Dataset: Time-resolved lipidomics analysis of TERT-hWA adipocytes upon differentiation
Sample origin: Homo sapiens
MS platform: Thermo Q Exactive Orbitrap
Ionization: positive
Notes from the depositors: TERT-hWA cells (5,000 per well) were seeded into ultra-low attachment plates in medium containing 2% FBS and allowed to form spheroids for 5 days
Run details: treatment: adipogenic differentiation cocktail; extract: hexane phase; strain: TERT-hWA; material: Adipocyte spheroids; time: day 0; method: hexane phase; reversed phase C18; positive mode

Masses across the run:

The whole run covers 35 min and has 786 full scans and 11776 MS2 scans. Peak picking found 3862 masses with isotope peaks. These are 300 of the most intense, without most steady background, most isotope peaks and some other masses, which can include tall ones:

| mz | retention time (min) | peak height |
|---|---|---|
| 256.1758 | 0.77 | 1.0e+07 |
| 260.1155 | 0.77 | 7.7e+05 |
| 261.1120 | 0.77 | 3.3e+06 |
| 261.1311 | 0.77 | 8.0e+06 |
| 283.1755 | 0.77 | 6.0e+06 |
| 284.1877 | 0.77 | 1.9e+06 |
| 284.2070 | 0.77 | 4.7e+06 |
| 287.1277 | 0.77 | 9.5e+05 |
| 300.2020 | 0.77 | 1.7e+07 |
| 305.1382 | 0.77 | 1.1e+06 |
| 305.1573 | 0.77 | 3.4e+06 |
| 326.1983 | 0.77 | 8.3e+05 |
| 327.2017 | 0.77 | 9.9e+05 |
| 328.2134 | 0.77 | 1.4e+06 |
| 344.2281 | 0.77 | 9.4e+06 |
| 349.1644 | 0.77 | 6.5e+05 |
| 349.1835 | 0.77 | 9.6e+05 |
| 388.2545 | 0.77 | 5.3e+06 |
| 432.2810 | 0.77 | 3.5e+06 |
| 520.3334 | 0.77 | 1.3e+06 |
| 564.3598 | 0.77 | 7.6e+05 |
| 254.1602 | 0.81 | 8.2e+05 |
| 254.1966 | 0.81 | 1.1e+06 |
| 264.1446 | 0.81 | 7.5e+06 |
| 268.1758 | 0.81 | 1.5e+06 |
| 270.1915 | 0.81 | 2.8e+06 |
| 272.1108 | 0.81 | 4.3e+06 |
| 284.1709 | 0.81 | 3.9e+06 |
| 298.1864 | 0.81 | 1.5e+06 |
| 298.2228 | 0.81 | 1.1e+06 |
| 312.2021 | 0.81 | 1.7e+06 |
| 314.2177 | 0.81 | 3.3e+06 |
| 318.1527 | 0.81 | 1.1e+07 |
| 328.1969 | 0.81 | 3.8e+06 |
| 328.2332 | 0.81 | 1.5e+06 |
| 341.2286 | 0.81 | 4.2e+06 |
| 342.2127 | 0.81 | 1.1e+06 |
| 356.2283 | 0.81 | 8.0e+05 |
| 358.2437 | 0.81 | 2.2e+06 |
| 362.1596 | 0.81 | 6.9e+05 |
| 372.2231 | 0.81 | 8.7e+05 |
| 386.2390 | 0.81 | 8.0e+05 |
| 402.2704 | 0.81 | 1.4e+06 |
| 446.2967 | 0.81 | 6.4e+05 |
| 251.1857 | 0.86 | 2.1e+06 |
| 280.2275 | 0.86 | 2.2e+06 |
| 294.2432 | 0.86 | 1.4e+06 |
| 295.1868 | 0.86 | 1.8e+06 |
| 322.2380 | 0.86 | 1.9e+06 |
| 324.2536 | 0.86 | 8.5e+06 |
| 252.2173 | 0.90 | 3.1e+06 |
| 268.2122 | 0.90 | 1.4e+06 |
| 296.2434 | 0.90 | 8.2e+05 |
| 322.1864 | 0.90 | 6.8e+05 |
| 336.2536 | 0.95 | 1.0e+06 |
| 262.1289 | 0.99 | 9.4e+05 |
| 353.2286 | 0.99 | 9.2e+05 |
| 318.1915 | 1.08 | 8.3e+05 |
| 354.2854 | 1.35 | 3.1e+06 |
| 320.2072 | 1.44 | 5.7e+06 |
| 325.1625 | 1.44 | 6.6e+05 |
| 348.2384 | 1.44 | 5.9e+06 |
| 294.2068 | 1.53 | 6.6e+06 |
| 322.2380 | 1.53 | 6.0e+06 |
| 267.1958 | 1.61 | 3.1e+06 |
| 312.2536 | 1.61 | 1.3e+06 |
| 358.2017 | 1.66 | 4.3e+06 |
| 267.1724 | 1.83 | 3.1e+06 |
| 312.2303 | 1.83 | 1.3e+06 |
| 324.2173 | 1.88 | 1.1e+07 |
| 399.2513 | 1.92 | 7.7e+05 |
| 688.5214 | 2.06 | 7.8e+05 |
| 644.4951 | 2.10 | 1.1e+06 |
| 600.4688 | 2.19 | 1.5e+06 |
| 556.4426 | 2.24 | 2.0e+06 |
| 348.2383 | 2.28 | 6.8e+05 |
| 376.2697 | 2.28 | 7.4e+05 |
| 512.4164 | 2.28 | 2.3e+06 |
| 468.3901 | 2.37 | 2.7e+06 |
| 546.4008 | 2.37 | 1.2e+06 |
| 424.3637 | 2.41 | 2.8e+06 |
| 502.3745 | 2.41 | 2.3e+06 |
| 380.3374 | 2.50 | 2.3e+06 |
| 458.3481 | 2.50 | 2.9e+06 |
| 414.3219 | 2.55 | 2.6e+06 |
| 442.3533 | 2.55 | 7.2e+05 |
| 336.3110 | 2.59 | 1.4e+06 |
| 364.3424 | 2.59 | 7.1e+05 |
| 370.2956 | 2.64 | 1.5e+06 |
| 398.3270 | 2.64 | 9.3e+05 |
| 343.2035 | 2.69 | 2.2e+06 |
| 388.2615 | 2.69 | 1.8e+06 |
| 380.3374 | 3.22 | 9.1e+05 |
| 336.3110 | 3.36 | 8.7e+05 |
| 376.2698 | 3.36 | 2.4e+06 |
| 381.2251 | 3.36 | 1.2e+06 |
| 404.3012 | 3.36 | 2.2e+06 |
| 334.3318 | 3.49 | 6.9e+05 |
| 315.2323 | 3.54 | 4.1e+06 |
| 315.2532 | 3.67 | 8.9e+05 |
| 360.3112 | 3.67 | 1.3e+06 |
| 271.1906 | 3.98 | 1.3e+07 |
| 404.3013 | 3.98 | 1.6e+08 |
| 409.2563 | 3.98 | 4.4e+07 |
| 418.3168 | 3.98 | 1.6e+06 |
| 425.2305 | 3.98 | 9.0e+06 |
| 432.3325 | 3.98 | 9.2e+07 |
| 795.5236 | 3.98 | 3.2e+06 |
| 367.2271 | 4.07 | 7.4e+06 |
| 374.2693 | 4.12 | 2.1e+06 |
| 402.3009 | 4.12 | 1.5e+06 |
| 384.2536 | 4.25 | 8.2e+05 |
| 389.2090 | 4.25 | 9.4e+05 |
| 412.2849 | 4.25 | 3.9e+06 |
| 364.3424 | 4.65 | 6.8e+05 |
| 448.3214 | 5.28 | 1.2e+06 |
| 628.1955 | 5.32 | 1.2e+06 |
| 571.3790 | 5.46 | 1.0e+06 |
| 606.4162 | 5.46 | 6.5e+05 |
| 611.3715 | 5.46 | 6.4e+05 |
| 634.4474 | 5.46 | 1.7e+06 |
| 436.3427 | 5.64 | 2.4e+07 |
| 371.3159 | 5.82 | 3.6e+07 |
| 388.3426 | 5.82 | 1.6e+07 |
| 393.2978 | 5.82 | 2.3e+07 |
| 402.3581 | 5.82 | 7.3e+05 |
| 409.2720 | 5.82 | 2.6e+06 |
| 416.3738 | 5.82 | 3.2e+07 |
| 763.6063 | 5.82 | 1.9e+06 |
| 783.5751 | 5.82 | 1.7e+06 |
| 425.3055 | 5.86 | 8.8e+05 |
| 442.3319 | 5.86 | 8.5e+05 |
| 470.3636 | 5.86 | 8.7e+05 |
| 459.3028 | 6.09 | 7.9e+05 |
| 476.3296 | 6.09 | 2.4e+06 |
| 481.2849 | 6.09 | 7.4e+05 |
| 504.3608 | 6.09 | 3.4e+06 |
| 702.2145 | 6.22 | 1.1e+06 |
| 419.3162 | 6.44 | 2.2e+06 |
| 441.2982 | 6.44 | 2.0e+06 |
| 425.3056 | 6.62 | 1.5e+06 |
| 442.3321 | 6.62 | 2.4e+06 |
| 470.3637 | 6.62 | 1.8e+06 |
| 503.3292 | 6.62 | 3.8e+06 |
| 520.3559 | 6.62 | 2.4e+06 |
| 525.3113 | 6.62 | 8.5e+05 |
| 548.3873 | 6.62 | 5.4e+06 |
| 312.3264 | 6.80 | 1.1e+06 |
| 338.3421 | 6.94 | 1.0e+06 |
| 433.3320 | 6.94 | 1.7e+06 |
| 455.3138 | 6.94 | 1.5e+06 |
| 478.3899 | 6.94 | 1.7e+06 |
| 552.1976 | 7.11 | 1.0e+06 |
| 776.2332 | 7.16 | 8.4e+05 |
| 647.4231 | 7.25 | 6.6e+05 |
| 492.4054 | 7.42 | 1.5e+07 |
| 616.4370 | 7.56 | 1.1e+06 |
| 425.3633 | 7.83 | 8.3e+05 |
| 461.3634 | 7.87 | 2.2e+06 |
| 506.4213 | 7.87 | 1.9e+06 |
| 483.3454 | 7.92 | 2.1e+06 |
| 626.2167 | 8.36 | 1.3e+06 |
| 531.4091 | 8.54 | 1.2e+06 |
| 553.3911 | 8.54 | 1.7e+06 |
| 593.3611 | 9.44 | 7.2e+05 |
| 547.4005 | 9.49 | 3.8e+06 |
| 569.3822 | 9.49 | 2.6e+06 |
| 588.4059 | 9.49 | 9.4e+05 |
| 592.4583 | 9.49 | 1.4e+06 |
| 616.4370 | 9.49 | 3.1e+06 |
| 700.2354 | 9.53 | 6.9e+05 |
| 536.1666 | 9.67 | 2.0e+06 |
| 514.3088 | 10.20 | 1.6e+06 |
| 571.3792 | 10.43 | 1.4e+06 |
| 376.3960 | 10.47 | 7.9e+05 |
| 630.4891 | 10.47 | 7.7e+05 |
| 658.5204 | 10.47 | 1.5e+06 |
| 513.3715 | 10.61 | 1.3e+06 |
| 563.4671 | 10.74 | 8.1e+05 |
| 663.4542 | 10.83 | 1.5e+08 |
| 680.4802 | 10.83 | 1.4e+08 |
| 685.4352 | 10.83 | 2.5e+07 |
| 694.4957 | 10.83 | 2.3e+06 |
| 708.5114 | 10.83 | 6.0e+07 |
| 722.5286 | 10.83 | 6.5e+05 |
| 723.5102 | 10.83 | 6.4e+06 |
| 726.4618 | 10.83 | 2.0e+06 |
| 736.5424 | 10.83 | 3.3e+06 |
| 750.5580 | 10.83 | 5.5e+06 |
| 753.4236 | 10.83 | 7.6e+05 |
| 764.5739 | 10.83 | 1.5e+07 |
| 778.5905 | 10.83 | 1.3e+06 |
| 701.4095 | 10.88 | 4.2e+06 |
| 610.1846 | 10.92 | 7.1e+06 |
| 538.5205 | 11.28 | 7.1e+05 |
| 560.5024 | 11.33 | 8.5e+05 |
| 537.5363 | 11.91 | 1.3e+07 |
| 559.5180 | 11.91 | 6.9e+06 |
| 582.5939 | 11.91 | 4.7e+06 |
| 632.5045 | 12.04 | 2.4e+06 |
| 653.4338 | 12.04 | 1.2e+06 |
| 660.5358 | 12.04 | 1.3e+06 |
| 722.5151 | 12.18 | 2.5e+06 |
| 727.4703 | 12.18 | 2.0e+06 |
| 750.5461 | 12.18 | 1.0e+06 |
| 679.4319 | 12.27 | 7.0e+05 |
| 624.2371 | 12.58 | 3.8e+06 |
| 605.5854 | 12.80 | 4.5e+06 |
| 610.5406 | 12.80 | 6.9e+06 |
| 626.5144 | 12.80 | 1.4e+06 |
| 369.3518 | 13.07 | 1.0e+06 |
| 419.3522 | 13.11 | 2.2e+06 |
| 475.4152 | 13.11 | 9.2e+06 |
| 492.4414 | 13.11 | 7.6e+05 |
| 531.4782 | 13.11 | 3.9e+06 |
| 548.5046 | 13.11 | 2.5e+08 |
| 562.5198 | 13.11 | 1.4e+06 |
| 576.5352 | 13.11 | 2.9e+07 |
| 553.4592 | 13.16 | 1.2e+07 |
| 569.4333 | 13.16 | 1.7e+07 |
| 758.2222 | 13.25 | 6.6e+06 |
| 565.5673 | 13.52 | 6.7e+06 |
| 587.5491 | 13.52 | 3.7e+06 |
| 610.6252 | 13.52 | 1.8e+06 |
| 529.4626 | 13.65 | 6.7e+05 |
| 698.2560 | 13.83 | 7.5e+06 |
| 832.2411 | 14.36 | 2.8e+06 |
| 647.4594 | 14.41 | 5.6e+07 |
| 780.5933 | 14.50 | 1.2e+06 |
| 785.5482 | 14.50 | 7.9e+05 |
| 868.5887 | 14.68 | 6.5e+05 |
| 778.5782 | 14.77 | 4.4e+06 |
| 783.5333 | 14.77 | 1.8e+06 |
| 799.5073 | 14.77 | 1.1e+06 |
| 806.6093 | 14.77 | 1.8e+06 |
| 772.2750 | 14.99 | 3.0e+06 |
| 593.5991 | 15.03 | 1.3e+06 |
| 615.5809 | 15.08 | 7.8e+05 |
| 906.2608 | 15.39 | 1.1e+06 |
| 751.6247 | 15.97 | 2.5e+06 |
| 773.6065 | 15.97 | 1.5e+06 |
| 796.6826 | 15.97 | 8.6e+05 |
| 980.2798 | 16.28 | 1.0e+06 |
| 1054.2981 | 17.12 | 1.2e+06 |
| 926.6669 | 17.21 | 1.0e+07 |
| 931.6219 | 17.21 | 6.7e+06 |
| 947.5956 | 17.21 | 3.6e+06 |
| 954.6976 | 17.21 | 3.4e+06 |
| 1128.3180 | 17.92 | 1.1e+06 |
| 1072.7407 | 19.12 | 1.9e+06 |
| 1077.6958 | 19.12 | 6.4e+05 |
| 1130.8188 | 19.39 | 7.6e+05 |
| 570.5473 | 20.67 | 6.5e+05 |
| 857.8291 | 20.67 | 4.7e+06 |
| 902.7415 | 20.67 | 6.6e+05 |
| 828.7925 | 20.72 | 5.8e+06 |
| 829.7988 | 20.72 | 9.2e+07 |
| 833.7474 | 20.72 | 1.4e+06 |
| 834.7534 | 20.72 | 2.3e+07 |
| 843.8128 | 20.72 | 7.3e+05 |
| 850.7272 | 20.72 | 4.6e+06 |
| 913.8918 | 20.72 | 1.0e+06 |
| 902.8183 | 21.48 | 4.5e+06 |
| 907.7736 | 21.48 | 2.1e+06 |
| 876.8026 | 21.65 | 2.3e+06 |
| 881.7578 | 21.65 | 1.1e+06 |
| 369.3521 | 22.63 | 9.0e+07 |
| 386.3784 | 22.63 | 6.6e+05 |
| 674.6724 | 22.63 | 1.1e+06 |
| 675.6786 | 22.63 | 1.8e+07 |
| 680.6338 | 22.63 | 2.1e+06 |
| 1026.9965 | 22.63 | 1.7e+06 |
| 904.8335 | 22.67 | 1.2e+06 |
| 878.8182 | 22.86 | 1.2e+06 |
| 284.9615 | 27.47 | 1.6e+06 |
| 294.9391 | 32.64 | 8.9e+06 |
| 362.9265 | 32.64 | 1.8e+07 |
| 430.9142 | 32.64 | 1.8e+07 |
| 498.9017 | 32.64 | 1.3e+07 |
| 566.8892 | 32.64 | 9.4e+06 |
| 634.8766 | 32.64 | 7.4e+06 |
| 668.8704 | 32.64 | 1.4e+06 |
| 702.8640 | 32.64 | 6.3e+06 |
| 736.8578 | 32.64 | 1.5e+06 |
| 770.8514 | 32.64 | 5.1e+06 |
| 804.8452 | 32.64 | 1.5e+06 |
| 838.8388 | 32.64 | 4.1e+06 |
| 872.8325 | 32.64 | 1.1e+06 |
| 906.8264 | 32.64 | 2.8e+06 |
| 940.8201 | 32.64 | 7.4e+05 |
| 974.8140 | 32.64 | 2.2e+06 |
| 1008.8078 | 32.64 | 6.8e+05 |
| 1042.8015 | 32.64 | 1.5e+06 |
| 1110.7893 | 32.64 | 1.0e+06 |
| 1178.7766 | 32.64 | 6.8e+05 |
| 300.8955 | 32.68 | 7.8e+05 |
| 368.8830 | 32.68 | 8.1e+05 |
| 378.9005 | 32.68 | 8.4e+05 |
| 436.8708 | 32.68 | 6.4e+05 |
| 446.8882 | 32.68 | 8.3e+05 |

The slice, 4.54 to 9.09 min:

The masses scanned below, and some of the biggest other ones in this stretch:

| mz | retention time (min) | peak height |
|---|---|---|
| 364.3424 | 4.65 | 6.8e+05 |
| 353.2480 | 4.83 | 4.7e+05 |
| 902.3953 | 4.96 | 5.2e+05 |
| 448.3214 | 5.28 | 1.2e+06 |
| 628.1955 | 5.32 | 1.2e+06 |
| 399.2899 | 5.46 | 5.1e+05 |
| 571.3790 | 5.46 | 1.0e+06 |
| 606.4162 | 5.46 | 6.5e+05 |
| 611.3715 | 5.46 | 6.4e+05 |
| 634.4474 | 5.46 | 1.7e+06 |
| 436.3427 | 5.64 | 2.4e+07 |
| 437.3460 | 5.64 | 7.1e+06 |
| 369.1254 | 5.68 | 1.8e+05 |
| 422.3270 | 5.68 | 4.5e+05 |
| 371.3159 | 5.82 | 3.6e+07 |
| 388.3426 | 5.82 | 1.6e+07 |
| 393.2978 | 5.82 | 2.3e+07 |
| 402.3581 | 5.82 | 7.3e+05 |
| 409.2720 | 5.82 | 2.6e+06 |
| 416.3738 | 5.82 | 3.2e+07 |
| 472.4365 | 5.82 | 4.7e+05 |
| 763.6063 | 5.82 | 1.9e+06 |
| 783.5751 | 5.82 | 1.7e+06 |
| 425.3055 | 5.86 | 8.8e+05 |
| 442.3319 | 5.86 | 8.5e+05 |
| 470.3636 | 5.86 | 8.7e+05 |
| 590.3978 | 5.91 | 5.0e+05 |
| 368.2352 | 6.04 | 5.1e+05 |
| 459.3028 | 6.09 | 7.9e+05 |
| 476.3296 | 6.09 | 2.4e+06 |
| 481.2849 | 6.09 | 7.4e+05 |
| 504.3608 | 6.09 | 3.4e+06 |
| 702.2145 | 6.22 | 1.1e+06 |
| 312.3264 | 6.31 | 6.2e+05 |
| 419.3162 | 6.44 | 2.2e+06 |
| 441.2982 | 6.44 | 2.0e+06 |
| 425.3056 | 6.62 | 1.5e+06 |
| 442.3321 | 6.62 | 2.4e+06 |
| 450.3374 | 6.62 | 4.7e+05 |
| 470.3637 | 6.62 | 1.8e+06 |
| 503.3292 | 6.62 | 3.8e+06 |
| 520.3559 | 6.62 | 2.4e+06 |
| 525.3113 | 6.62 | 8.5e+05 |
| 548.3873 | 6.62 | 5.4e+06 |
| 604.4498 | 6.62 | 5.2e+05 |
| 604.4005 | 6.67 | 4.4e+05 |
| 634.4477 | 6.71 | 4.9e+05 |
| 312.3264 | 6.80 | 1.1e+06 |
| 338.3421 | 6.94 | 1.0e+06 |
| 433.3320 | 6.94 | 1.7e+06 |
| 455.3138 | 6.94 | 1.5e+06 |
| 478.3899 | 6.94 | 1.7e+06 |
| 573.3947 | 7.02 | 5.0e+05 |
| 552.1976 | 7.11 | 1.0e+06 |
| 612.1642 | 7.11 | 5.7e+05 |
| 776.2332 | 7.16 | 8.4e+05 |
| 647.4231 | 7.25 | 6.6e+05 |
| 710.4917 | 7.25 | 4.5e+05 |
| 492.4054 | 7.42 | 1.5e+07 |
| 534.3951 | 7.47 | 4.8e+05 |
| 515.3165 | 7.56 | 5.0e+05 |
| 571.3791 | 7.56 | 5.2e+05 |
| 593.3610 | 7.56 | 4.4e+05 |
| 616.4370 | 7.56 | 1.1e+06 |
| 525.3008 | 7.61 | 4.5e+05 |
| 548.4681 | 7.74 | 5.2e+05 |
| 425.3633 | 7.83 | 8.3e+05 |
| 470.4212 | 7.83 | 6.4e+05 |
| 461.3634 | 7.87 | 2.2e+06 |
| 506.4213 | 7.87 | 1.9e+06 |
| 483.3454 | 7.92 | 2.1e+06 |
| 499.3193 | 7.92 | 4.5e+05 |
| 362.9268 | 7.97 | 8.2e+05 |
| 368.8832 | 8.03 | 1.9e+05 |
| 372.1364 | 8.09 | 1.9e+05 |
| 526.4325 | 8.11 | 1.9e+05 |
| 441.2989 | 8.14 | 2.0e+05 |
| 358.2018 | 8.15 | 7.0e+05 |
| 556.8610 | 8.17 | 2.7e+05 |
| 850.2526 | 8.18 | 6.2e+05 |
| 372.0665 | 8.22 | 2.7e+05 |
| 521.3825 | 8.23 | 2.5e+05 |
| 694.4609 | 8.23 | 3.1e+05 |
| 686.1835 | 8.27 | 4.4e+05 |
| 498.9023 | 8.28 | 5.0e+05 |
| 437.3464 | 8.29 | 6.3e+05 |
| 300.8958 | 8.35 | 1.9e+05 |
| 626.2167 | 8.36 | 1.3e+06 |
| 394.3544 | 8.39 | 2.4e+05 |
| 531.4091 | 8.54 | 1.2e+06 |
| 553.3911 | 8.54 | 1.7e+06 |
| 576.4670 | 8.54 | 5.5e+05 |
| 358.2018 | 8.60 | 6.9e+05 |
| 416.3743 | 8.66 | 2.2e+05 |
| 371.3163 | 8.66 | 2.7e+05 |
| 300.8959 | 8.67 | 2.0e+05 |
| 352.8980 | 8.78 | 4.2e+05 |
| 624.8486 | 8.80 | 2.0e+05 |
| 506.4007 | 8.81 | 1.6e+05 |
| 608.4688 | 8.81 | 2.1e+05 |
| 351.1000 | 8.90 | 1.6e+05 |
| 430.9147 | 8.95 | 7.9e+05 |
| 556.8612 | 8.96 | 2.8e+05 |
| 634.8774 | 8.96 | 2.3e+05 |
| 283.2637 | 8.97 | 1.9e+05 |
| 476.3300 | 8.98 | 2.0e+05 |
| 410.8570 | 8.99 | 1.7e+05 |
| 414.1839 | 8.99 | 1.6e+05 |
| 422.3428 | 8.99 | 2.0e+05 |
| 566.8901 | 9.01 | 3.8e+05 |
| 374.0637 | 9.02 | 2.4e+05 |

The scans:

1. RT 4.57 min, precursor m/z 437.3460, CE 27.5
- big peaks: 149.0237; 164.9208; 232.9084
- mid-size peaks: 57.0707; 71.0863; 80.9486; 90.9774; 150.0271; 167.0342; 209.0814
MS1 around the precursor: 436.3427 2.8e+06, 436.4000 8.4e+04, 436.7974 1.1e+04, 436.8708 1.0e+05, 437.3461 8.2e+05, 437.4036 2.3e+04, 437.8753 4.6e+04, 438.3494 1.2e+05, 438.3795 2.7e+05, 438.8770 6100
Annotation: Composition C26H46NO4+; not identified further. The selected precursor is its M+1 isotope peak.

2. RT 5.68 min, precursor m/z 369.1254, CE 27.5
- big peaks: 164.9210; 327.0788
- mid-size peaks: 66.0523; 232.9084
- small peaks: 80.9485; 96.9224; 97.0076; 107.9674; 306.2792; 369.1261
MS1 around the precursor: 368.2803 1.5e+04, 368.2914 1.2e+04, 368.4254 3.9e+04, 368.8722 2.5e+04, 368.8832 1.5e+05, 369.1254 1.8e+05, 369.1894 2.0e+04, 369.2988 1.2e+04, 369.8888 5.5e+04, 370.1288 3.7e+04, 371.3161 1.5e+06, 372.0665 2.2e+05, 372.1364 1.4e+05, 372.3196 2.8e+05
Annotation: Tentative composition C21H22O4P+. The call may need more than this one scan. Much of the strong signal is not assigned to this ion. The spectrum may be mixed.

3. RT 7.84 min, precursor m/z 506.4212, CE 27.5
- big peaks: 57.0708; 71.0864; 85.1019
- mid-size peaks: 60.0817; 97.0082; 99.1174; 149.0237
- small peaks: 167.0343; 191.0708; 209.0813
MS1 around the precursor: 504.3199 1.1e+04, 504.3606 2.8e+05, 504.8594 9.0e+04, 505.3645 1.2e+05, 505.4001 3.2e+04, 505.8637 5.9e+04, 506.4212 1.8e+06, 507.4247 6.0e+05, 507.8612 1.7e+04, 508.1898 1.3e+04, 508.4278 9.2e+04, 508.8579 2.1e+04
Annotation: Composition C31H56NO4+; not identified further.
Peaks:
- 209.0813: C11H13O4+
- 191.0708: C11H11O3+
- 167.0343: C8H7O4+
- 149.0237: C8H5O3+
- 99.1174: C7H15+
- 85.1019: C6H13+
- 71.0864: C5H11+
- 57.0708: C4H9+

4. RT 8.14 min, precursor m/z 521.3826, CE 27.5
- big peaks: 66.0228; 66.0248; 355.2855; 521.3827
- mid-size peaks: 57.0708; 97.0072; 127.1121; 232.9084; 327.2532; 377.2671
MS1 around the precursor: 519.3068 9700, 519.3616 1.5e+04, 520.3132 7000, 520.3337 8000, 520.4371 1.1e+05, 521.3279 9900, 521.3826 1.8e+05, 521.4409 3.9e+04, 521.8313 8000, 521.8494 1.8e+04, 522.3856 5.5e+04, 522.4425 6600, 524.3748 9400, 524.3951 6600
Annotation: Likely formula C29H54O6 ([M+Na]+, ion C29H54NaO6+). Likely class: Glycerolipids.
Peaks:
- 521.3827: precursor
- 377.2671: C21H38NaO4+
- 355.2855: C21H39O4+
- 327.2532: C19H35O4+
- 127.1121: C8H15O+
- 57.0708: C4H9+

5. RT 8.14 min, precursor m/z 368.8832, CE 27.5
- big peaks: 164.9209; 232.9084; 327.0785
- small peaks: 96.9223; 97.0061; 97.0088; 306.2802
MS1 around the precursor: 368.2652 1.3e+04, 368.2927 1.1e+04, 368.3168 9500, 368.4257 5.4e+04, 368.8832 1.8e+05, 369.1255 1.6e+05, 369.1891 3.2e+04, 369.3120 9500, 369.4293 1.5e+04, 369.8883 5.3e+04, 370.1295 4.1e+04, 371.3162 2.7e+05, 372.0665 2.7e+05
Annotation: Reads as inorganic or metal-containing ion. The spectrum may be mixed.

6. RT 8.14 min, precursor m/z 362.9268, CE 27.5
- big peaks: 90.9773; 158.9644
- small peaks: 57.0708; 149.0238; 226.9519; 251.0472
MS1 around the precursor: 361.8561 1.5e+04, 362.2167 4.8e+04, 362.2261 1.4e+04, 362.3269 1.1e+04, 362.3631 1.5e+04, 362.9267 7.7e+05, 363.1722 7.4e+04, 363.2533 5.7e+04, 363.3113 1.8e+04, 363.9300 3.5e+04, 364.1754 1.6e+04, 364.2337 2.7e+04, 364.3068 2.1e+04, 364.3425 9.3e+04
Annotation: Reads as salt cluster ion.

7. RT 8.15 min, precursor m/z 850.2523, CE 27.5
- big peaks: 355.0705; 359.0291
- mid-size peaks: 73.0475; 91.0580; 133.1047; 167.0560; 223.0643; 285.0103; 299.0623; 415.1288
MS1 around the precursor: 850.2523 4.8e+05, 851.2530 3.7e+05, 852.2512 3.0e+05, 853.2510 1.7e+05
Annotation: Reads as siloxane background ion.

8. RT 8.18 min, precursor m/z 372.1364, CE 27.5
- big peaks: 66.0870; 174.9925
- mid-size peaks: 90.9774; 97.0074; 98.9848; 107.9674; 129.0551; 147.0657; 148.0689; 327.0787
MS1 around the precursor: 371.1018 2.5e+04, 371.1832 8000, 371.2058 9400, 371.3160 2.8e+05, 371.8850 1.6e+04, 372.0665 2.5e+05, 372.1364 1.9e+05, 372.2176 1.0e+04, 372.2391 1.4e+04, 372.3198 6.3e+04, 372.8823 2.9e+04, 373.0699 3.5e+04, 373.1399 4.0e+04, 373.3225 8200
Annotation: Neutral losses: C2H7N to 327.0787. Small ions: 147.0657 C6H11O4+, 129.0551 C6H9O3+. The spectrum may be mixed.

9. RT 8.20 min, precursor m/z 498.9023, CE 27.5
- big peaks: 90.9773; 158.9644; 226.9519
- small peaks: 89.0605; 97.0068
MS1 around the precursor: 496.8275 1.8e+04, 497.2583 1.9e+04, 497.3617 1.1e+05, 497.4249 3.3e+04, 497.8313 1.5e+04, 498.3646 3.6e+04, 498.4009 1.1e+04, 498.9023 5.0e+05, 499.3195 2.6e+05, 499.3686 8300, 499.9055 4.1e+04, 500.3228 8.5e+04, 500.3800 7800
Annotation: Reads as salt cluster ion.

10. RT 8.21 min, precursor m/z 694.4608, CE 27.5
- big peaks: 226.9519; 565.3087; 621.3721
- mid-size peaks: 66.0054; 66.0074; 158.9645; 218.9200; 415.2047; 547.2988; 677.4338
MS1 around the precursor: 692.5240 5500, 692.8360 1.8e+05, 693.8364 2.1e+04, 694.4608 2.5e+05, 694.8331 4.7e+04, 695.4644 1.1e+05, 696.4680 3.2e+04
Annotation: Neutral losses: NH3 to 677.4338.

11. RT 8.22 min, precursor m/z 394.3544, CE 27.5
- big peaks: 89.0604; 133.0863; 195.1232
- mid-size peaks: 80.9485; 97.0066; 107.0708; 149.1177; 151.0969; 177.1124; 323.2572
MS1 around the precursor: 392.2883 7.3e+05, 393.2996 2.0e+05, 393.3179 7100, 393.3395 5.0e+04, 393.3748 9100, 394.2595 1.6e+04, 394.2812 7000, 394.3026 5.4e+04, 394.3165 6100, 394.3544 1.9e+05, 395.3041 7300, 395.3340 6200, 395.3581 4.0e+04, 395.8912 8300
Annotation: Small ions: 151.0969 C6H15O4+, 149.1177 C7H17O3+, 133.0863 C6H13O3+, 107.0708 C4H11O3+, 89.0604 C4H9O2+.

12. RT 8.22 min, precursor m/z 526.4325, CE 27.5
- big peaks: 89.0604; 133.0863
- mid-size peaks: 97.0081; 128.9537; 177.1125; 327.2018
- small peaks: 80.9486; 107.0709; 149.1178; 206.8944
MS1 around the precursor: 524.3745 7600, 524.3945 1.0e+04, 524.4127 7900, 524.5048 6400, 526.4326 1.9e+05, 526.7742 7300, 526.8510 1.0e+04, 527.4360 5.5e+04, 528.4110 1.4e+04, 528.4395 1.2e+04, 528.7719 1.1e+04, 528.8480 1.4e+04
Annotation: Tentative composition C27H60NO8+. The call may need more than this one scan.
Peaks:
- 327.2018: C14H31O8+
- 149.1178: C7H17O3+
- 107.0709: C4H11O3+
Possible structures for C27H56O8 [M+NH4]+ (probability):
- CCCCCCCCCCCCCOCCOCCOCCOCCOCCOCCOCCO 0.28
- CC(C)CCCCCCCCCCOCCOCCOCCOCCOCCOCCOCCO 0.03
- something else 0.69

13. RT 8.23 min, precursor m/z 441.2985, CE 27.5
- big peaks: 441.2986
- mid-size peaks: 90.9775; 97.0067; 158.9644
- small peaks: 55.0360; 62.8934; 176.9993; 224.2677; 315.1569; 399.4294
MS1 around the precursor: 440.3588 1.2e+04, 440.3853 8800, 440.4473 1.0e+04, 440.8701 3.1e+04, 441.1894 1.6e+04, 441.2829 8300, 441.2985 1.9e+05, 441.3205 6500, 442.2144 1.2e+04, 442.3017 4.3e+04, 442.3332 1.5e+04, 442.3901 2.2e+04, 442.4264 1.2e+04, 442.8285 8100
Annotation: Composition C26H42NaO4+; not identified further.

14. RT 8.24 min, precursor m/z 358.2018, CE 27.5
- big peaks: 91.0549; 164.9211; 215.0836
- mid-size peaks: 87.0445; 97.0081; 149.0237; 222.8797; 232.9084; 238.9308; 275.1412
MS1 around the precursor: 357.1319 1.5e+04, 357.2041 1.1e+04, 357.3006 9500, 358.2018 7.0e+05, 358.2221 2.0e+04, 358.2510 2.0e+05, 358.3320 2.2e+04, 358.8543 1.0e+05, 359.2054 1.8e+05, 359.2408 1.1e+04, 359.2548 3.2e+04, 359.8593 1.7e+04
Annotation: Tentative composition C21H28NO4+. The call may need more than this one scan. Much of the strong signal is not assigned to this ion.

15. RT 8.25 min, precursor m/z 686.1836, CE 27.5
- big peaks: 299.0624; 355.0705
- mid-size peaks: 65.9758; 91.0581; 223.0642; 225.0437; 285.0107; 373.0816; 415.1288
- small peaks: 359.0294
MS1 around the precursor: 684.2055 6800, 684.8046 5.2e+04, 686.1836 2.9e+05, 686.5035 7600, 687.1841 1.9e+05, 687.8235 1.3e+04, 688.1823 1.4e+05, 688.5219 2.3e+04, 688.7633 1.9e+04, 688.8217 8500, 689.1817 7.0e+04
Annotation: Reads as siloxane background ion.

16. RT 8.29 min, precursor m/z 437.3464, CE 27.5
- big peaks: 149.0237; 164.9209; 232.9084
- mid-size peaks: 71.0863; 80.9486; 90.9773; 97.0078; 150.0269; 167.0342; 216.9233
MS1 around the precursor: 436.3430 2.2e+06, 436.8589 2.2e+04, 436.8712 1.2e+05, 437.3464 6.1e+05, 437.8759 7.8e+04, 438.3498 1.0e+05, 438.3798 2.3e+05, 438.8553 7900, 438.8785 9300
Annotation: Composition C26H46NO4+; not identified further. The selected precursor is its M+1 isotope peak.

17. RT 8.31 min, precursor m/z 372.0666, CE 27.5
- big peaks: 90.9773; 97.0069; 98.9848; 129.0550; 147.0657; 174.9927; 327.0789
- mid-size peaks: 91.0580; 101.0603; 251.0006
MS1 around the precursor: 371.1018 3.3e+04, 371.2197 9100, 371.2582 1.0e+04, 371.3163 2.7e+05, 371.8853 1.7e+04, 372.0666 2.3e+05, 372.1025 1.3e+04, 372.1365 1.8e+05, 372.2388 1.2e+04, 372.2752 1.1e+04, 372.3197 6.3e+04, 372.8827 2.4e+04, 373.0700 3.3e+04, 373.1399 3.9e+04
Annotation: Small ions: 147.0657 C6H11O4+, 129.0550 C6H9O3+, 101.0603 C5H9O2+. The spectrum may be mixed.

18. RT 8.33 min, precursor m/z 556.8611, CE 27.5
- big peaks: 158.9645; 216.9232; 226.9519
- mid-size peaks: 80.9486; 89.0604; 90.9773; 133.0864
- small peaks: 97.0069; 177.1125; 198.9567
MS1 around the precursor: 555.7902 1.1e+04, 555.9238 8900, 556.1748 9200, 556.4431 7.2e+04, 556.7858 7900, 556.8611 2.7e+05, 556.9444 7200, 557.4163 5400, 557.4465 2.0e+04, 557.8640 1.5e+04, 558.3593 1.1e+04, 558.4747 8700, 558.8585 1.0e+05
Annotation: Reads as inorganic or metal-containing ion.

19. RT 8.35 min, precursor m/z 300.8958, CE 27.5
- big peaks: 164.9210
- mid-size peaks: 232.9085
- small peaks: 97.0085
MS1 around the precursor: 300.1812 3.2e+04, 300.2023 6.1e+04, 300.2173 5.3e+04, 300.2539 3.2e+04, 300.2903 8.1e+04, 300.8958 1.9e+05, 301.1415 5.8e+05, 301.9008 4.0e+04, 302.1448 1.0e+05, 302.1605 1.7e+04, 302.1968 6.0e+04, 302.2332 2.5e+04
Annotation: Reads as inorganic or metal-containing ion. The spectrum may be mixed.

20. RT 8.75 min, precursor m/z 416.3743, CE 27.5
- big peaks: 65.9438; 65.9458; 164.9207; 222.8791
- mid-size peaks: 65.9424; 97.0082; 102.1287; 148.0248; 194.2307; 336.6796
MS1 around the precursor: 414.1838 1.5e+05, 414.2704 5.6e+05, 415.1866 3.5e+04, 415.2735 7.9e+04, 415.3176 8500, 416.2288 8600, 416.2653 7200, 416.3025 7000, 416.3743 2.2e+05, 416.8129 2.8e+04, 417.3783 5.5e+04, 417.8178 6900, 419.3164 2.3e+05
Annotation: Tentative composition C24H50NO4+. A better scan would help confirm this. Much of the strong signal is not assigned to this ion.

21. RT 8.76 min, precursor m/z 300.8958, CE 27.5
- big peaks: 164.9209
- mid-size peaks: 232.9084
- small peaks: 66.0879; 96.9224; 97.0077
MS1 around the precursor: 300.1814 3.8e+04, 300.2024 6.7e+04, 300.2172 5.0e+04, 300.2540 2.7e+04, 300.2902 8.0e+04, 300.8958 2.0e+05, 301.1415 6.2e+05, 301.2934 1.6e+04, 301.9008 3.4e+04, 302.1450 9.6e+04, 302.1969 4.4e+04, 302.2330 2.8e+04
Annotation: Reads as inorganic or metal-containing ion. The spectrum may be mixed.

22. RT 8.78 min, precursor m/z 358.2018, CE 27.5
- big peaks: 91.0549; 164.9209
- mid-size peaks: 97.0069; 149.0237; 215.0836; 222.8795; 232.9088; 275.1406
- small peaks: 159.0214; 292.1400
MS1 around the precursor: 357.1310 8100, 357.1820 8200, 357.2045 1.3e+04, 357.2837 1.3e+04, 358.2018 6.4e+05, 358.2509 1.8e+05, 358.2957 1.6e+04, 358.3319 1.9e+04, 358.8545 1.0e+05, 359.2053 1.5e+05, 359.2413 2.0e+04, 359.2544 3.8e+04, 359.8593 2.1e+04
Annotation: Tentative composition C21H28NO4+. The call may need more than this one scan. Much of the strong signal is not assigned to this ion.

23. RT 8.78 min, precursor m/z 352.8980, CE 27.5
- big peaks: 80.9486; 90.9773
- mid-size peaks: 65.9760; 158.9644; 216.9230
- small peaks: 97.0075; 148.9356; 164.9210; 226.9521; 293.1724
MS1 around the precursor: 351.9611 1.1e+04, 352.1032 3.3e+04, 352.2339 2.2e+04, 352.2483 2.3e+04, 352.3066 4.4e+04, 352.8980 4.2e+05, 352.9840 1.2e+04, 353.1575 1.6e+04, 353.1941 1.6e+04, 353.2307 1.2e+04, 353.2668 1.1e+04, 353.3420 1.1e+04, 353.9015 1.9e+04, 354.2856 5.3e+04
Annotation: Reads as inorganic or metal-containing ion.

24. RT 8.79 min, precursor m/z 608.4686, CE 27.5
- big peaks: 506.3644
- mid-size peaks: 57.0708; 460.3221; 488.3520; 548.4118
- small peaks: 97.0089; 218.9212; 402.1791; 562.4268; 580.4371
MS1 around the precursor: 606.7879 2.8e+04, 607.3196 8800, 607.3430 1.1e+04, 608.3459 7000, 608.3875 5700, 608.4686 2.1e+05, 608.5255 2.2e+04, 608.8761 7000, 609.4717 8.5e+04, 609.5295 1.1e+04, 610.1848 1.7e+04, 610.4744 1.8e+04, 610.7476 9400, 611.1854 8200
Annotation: Formula candidates: C39H62NO4+, score 0.18.

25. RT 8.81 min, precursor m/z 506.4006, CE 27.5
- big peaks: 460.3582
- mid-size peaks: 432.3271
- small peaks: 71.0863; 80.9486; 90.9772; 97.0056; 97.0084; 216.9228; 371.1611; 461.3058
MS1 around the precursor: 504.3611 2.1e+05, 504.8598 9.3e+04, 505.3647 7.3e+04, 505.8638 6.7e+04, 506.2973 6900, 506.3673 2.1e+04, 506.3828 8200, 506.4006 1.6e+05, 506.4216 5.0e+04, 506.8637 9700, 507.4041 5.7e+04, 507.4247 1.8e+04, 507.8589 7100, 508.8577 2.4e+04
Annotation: Neutral losses: C2H6O to 460.3582. Formula candidates: C34H52NO2+, score 0.43.

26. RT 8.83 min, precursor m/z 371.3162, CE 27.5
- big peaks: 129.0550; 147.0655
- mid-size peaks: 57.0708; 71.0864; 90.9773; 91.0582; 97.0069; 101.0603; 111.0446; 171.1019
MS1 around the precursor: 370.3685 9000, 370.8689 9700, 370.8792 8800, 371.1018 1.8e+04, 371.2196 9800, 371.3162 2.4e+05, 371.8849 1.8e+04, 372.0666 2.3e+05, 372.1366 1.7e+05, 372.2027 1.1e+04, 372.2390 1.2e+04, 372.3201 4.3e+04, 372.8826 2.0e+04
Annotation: Likely Di(2-ethylhexyl) adipate, CCCCC(CC)COC(=O)CCCCC(=O)OCC(CC)CCCC (C22H42O4, [M+H]+). Likely class: Fatty Acyls.
Peaks:
- 171.1019: C9H15O3+
- 147.0655: C6H11O4+
- 129.0550: C6H9O3+
- 111.0446: C6H7O2+
- 101.0603: C5H9O2+
- 71.0864: C5H11+
- 57.0708: C4H9+
Possible structures for C22H42O4 [M+H]+ (probability):
- Di(2-ethylhexyl) adipate, CCCCC(CC)COC(=O)CCCCC(=O)OCC(CC)CCCC 0.86
- something else 0.14

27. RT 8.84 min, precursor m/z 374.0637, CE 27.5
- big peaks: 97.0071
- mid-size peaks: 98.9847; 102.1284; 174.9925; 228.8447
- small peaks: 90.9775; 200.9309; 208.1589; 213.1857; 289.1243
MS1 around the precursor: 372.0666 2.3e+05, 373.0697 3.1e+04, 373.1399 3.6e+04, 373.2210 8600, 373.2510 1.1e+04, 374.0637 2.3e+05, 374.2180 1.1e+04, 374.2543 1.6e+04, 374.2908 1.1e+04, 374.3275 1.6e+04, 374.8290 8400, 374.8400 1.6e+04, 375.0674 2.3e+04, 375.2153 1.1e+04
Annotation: Reads as inorganic or metal-containing ion. A better scan would help confirm this.

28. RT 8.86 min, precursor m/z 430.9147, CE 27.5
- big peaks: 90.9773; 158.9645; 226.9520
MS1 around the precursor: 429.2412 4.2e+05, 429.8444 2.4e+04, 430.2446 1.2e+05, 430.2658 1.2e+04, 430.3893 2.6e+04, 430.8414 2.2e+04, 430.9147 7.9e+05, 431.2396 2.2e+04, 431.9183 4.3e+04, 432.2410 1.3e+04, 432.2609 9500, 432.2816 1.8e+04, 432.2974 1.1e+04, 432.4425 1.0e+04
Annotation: Reads as salt cluster ion.

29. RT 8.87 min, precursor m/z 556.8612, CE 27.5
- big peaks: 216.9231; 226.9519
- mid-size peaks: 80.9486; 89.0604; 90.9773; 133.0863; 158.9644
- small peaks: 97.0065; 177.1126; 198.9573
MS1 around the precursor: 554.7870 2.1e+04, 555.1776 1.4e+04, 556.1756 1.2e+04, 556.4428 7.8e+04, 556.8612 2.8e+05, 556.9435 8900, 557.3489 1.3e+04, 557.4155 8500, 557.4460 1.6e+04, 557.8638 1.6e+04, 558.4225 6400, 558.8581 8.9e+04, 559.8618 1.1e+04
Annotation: Reads as inorganic or metal-containing ion.

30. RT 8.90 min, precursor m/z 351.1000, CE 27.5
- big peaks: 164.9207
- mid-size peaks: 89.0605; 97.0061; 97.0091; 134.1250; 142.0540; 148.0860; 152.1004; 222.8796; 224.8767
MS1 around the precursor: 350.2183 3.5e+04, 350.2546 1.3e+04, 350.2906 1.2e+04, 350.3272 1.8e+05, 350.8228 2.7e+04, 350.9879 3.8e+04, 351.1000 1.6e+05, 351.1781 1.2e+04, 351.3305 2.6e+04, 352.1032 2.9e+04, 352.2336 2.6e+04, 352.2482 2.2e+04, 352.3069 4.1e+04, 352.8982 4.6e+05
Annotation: Composition C19H20KO4+; not identified further. Another ion of the same compound would help confirm this. Much of the strong signal is not assigned to this ion.

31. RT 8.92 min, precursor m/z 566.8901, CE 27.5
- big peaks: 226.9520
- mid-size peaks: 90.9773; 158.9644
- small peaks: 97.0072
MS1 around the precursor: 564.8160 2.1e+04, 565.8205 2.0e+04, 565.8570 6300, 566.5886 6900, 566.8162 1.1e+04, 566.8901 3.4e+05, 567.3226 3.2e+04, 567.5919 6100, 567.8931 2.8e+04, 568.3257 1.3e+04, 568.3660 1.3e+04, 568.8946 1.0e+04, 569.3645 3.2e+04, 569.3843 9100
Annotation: Reads as salt cluster ion.

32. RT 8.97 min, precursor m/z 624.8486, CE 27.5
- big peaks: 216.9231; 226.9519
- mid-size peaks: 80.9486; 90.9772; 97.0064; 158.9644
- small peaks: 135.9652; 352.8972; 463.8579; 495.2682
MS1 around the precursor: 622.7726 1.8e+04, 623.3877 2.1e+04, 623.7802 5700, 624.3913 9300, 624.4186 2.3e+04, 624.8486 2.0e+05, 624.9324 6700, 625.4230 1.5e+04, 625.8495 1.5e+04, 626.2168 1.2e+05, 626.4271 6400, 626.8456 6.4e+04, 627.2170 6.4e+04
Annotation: Reads as inorganic or metal-containing ion.

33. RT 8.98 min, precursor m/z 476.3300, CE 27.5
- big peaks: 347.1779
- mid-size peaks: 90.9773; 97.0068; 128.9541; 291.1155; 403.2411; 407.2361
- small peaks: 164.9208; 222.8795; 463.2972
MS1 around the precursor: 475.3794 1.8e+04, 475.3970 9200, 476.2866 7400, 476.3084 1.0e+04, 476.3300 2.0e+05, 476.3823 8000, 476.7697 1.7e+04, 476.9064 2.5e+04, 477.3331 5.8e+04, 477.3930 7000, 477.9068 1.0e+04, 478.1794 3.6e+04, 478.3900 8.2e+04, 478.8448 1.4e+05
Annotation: Formula candidates: C28H47NO3P+, score 0.10.

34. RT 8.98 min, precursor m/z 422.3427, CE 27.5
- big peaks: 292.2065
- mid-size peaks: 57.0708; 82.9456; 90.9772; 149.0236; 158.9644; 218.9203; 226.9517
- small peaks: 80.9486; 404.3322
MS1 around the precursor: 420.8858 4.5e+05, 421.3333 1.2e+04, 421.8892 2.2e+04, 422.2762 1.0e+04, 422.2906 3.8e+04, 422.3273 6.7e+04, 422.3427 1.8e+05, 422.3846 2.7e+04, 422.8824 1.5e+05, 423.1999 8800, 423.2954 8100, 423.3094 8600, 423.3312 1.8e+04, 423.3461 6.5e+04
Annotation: Formula candidates: C29H44NO+, score 0.58. Top candidate: [M+H]+ of C29H43NO. Under C29H44NO+: assigned ions: 404.3322 C29H42N+, 292.2065 C21H26N+, 57.0708 C4H9+. The spectrum may be mixed.

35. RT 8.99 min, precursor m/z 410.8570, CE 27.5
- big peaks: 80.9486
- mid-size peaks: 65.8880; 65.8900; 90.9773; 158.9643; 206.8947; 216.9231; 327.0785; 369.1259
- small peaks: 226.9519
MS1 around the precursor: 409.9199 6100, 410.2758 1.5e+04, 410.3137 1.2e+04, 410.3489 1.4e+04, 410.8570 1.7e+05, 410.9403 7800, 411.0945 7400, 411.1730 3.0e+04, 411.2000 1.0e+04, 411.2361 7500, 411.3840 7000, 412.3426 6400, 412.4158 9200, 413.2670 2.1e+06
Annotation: Reads as inorganic or metal-containing ion.

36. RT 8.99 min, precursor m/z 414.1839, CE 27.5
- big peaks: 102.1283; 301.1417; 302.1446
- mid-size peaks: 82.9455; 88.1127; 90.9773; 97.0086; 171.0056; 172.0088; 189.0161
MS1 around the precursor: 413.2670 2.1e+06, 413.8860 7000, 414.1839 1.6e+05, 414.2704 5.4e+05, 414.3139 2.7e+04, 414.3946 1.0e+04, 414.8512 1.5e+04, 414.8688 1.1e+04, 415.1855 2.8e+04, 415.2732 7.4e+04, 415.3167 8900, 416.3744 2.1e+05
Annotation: Small ions: 102.1283 C6H16N+, 88.1127 C5H14N+. The spectrum may be mixed.

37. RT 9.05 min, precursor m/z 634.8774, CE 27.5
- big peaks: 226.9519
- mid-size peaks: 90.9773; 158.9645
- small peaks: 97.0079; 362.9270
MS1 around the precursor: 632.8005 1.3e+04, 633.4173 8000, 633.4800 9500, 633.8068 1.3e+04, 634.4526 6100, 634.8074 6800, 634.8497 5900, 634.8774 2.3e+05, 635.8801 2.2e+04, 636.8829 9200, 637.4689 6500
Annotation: Reads as salt cluster ion.

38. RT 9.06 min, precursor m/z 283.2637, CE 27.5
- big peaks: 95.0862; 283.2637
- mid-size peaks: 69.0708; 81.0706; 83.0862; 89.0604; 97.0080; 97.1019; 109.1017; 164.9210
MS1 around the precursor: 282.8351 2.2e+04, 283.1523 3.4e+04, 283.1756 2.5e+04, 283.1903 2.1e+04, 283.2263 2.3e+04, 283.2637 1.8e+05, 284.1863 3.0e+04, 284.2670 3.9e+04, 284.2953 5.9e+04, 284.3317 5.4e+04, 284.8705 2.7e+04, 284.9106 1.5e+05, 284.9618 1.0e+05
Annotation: Likely formula C18H34O2 ([M+H]+, ion C18H35O2+).
Peaks:
- 283.2637: precursor
- 109.1017: C8H13+
- 97.1019: C7H13+
- 95.0862: C7H11+
- 83.0862: C6H11+
- 81.0706: C6H9+
- 69.0708: C5H9+

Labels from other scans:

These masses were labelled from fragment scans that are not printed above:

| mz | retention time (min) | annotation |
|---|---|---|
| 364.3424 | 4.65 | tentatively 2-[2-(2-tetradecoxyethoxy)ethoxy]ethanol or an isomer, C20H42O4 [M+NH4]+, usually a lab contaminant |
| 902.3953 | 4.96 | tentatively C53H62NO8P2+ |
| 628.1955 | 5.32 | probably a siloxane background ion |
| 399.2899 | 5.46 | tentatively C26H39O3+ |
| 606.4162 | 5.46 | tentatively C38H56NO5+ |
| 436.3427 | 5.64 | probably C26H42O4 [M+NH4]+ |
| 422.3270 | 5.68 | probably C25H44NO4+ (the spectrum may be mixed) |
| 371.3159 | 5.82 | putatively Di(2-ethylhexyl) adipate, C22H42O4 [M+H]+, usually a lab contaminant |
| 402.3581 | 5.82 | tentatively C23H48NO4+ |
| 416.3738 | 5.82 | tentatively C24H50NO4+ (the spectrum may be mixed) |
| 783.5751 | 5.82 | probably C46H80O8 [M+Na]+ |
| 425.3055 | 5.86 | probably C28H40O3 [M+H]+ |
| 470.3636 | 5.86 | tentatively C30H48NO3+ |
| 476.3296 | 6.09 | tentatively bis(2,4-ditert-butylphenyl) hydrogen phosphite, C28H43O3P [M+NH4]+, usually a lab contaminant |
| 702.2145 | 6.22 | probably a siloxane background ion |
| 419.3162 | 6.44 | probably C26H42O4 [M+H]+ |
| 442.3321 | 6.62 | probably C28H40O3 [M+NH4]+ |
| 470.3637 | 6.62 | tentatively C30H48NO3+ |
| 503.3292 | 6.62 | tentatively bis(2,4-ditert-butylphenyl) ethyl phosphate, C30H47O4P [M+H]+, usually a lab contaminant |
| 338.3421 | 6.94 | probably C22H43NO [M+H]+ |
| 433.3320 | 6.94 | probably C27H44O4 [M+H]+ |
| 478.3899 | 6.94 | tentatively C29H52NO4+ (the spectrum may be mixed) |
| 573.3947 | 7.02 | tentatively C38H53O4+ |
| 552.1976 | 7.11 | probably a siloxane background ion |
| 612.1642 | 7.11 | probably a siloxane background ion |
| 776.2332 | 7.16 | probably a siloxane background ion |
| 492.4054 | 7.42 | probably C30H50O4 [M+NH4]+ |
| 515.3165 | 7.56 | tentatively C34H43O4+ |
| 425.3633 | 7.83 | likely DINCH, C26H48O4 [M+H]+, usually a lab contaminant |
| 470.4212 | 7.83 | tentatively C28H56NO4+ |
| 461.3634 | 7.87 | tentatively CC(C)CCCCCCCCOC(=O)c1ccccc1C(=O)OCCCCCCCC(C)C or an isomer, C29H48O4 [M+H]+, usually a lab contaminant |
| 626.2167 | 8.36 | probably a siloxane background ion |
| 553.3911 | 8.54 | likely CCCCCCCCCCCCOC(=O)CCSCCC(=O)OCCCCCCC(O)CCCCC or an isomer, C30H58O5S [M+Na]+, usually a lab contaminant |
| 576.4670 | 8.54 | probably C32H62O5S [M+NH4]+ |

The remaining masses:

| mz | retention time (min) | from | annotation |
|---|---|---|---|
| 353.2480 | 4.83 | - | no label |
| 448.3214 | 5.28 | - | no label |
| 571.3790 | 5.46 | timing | probably [M+H-H2O]+ of the molecule that gives 606.4162 (tentatively C38H52O5) |
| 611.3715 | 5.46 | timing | probably [M+Na]+ of the molecule that gives 606.4162 (tentatively C38H52O5) |
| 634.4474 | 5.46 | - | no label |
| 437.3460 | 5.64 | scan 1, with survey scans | probably an isotope peak of 436.3427 |
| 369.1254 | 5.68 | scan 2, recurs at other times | tentatively C21H22O4P+ (the spectrum may be mixed) (perhaps background, or a peak's tail) |
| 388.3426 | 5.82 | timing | probably [M+NH4]+ of the molecule that gives 371.3159 (putatively Di(2-ethylhexyl) adipate), usually a lab contaminant |
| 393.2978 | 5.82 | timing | probably [M+Na]+ of the molecule that gives 371.3159 (putatively Di(2-ethylhexyl) adipate), usually a lab contaminant |
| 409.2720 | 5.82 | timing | probably [M+K]+ of the molecule that gives 371.3159 (putatively Di(2-ethylhexyl) adipate), usually a lab contaminant |
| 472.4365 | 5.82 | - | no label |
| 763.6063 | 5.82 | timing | probably [2M+Na]+ of the molecule that gives 371.3159 (putatively Di(2-ethylhexyl) adipate), usually a lab contaminant |
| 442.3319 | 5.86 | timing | probably [M+NH4]+ of the molecule that gives 425.3055 (C28H40O3) |
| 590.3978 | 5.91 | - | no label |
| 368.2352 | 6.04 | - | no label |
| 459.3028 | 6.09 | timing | probably [M+H]+ of the molecule that gives 476.3296 (C28H43O3P), usually a lab contaminant |
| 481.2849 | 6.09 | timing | probably [M+Na]+ of the molecule that gives 476.3296 (C28H43O3P), usually a lab contaminant |
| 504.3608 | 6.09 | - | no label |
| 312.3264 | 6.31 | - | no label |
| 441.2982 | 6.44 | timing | probably [M+Na]+ of the molecule that gives 419.3162 (C26H42O4) |
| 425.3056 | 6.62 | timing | probably [M+H]+ of the molecule that gives 442.3321 (C28H40O3) |
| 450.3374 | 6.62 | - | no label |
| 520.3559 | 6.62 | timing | probably [M+NH4]+ of the molecule that gives 503.3292 (tentatively bis(2,4-ditert-butylphenyl) ethyl phosphate), usually a lab contaminant |
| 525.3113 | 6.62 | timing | probably [M+Na]+ of the molecule that gives 503.3292 (tentatively bis(2,4-ditert-butylphenyl) ethyl phosphate), usually a lab contaminant |
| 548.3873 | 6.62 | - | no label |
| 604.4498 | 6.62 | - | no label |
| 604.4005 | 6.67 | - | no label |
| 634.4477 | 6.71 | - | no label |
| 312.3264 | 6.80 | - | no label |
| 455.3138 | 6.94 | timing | probably [M+Na]+ of the molecule that gives 433.3320 (C27H44O4) |
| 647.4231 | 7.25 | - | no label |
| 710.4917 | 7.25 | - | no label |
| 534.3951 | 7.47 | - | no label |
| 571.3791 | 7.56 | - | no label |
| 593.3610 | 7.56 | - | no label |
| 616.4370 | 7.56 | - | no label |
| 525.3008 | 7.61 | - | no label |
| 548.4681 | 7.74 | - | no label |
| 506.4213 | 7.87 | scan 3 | C31H56NO4+ |
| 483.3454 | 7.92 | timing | probably [M+Na]+ of the molecule that gives 461.3634 (C29H48O4), usually a lab contaminant |
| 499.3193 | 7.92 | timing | probably [M+K]+ of the molecule that gives 461.3634 (C29H48O4), usually a lab contaminant |
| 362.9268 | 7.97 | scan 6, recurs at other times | probably a salt cluster ion (perhaps background, or a peak's tail) |
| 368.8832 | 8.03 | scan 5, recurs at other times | probably an inorganic or metal-containing ion (perhaps background, or a peak's tail) |
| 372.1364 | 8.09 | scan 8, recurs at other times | no label (perhaps background, or a peak's tail) |
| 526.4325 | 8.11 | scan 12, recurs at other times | tentatively C27H60NO8+ (perhaps background, or a peak's tail) |
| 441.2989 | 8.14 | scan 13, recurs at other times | probably C26H42NaO4+ (perhaps background, or a peak's tail) |
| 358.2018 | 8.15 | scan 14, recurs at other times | tentatively C21H28NO4+ (the spectrum may be mixed) (perhaps background, or a peak's tail) |
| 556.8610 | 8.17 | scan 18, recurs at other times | probably an inorganic or metal-containing ion (perhaps background, or a peak's tail) |
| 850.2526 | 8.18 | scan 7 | probably a siloxane background ion |
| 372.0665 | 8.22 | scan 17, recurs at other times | no label (perhaps background, or a peak's tail) |
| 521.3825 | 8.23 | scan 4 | probably C29H54O6 [M+Na]+ |
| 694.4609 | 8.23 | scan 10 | no label |
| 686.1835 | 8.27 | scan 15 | probably a siloxane background ion |
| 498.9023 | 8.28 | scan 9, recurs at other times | probably a salt cluster ion (perhaps background, or a peak's tail) |
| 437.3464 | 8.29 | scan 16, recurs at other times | perhaps an isotope peak of C26H46NO4+ (perhaps background, or a peak's tail) |
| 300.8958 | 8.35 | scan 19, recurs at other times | probably an inorganic or metal-containing ion (perhaps background, or a peak's tail) |
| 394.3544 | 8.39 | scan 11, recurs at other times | no label (perhaps background, or a peak's tail) |
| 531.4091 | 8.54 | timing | probably [M+H]+ of the molecule that gives 553.3911 (likely CCCCCCCCCCCCOC(=O)CCSCCC(=O)OCCCCCCC(O)CCCCC or an isomer), usually a lab contaminant |
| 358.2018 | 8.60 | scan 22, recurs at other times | tentatively C21H28NO4+ (the spectrum may be mixed) (perhaps background, or a peak's tail) |
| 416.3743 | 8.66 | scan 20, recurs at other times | tentatively C24H50NO4+ (the spectrum may be mixed) (perhaps background, or a peak's tail) |
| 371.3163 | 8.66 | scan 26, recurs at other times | likely Di(2-ethylhexyl) adipate, C22H42O4 [M+H]+, usually a lab contaminant (perhaps background, or a peak's tail) |
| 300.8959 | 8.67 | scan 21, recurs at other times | probably an inorganic or metal-containing ion (perhaps background, or a peak's tail) |
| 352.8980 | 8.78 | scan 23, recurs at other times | probably an inorganic or metal-containing ion (perhaps background, or a peak's tail) |
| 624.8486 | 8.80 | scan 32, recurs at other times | probably an inorganic or metal-containing ion (perhaps background, or a peak's tail) |
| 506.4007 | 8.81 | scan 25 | no label |
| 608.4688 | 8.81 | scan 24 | no label |
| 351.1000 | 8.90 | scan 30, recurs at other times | probably C19H20KO4+ (the spectrum may be mixed) (perhaps background, or a peak's tail) |
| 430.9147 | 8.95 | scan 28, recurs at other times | probably a salt cluster ion (perhaps background, or a peak's tail) |
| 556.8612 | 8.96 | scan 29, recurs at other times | probably an inorganic or metal-containing ion (perhaps background, or a peak's tail) |
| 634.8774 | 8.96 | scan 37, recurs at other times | probably a salt cluster ion (perhaps background, or a peak's tail) |
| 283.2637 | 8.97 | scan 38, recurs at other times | probably C18H34O2 [M+H]+ (perhaps background, or a peak's tail) |
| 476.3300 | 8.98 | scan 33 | no label |
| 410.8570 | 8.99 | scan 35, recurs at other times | probably an inorganic or metal-containing ion (perhaps background, or a peak's tail) |
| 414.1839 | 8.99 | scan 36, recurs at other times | no label (perhaps background, or a peak's tail) |
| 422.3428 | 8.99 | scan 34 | no label |
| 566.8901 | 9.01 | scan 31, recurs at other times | probably a salt cluster ion (perhaps background, or a peak's tail) |
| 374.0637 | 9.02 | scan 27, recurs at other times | probably an inorganic or metal-containing ion (perhaps background, or a peak's tail) |

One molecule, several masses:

- At 5.46 min, 3 masses probably come from one molecule, C38H52O5: 606.4162 [M+NH4]+, 611.3715 [M+Na]+ and 571.3790 [M+H-H2O]+.
- At 5.82 min, 5 masses probably come from one molecule, putatively Di(2-ethylhexyl) adipate (C22H42O4), usually a lab contaminant: 371.3159 [M+H]+, 393.2978 [M+Na]+, 388.3426 [M+NH4]+, 409.2720 [M+K]+ and 763.6063 [2M+Na]+.
- At 5.86 min, 2 masses probably come from one molecule, C28H40O3: 425.3055 [M+H]+ and 442.3319 [M+NH4]+.
- At 6.09 min, 3 masses probably come from one molecule, tentatively bis(2,4-ditert-butylphenyl) hydrogen phosphite (C28H43O3P), usually a lab contaminant: 476.3296 [M+NH4]+, 459.3028 [M+H]+ and 481.2849 [M+Na]+.
- At 6.44 min, 2 masses probably come from one molecule, C26H42O4: 419.3162 [M+H]+ and 441.2982 [M+Na]+.
- At 6.62 min, 3 masses probably come from one molecule, tentatively bis(2,4-ditert-butylphenyl) ethyl phosphate (C30H47O4P), usually a lab contaminant: 503.3292 [M+H]+, 525.3113 [M+Na]+ and 520.3559 [M+NH4]+.
- At 6.62 min, 2 masses probably come from one molecule, C28H40O3: 442.3321 [M+NH4]+ and 425.3056 [M+H]+.
- At 6.94 min, 2 masses probably come from one molecule, C27H44O4: 433.3320 [M+H]+ and 455.3138 [M+Na]+.
- At 7.87 min, 3 masses probably come from one molecule, tentatively CC(C)CCCCCCCCOC(=O)c1ccccc1C(=O)OCCCCCCCC(C)C or an isomer (C29H48O4), usually a lab contaminant: 461.3634 [M+H]+, 483.3454 [M+Na]+ and 499.3193 [M+K]+.
- At 8.54 min, 2 masses probably come from one molecule, likely CCCCCCCCCCCCOC(=O)CCSCCC(=O)OCCCCCCC(O)CCCCC or an isomer (C30H58O5S), usually a lab contaminant: 553.3911 [M+Na]+ and 531.4091 [M+H]+.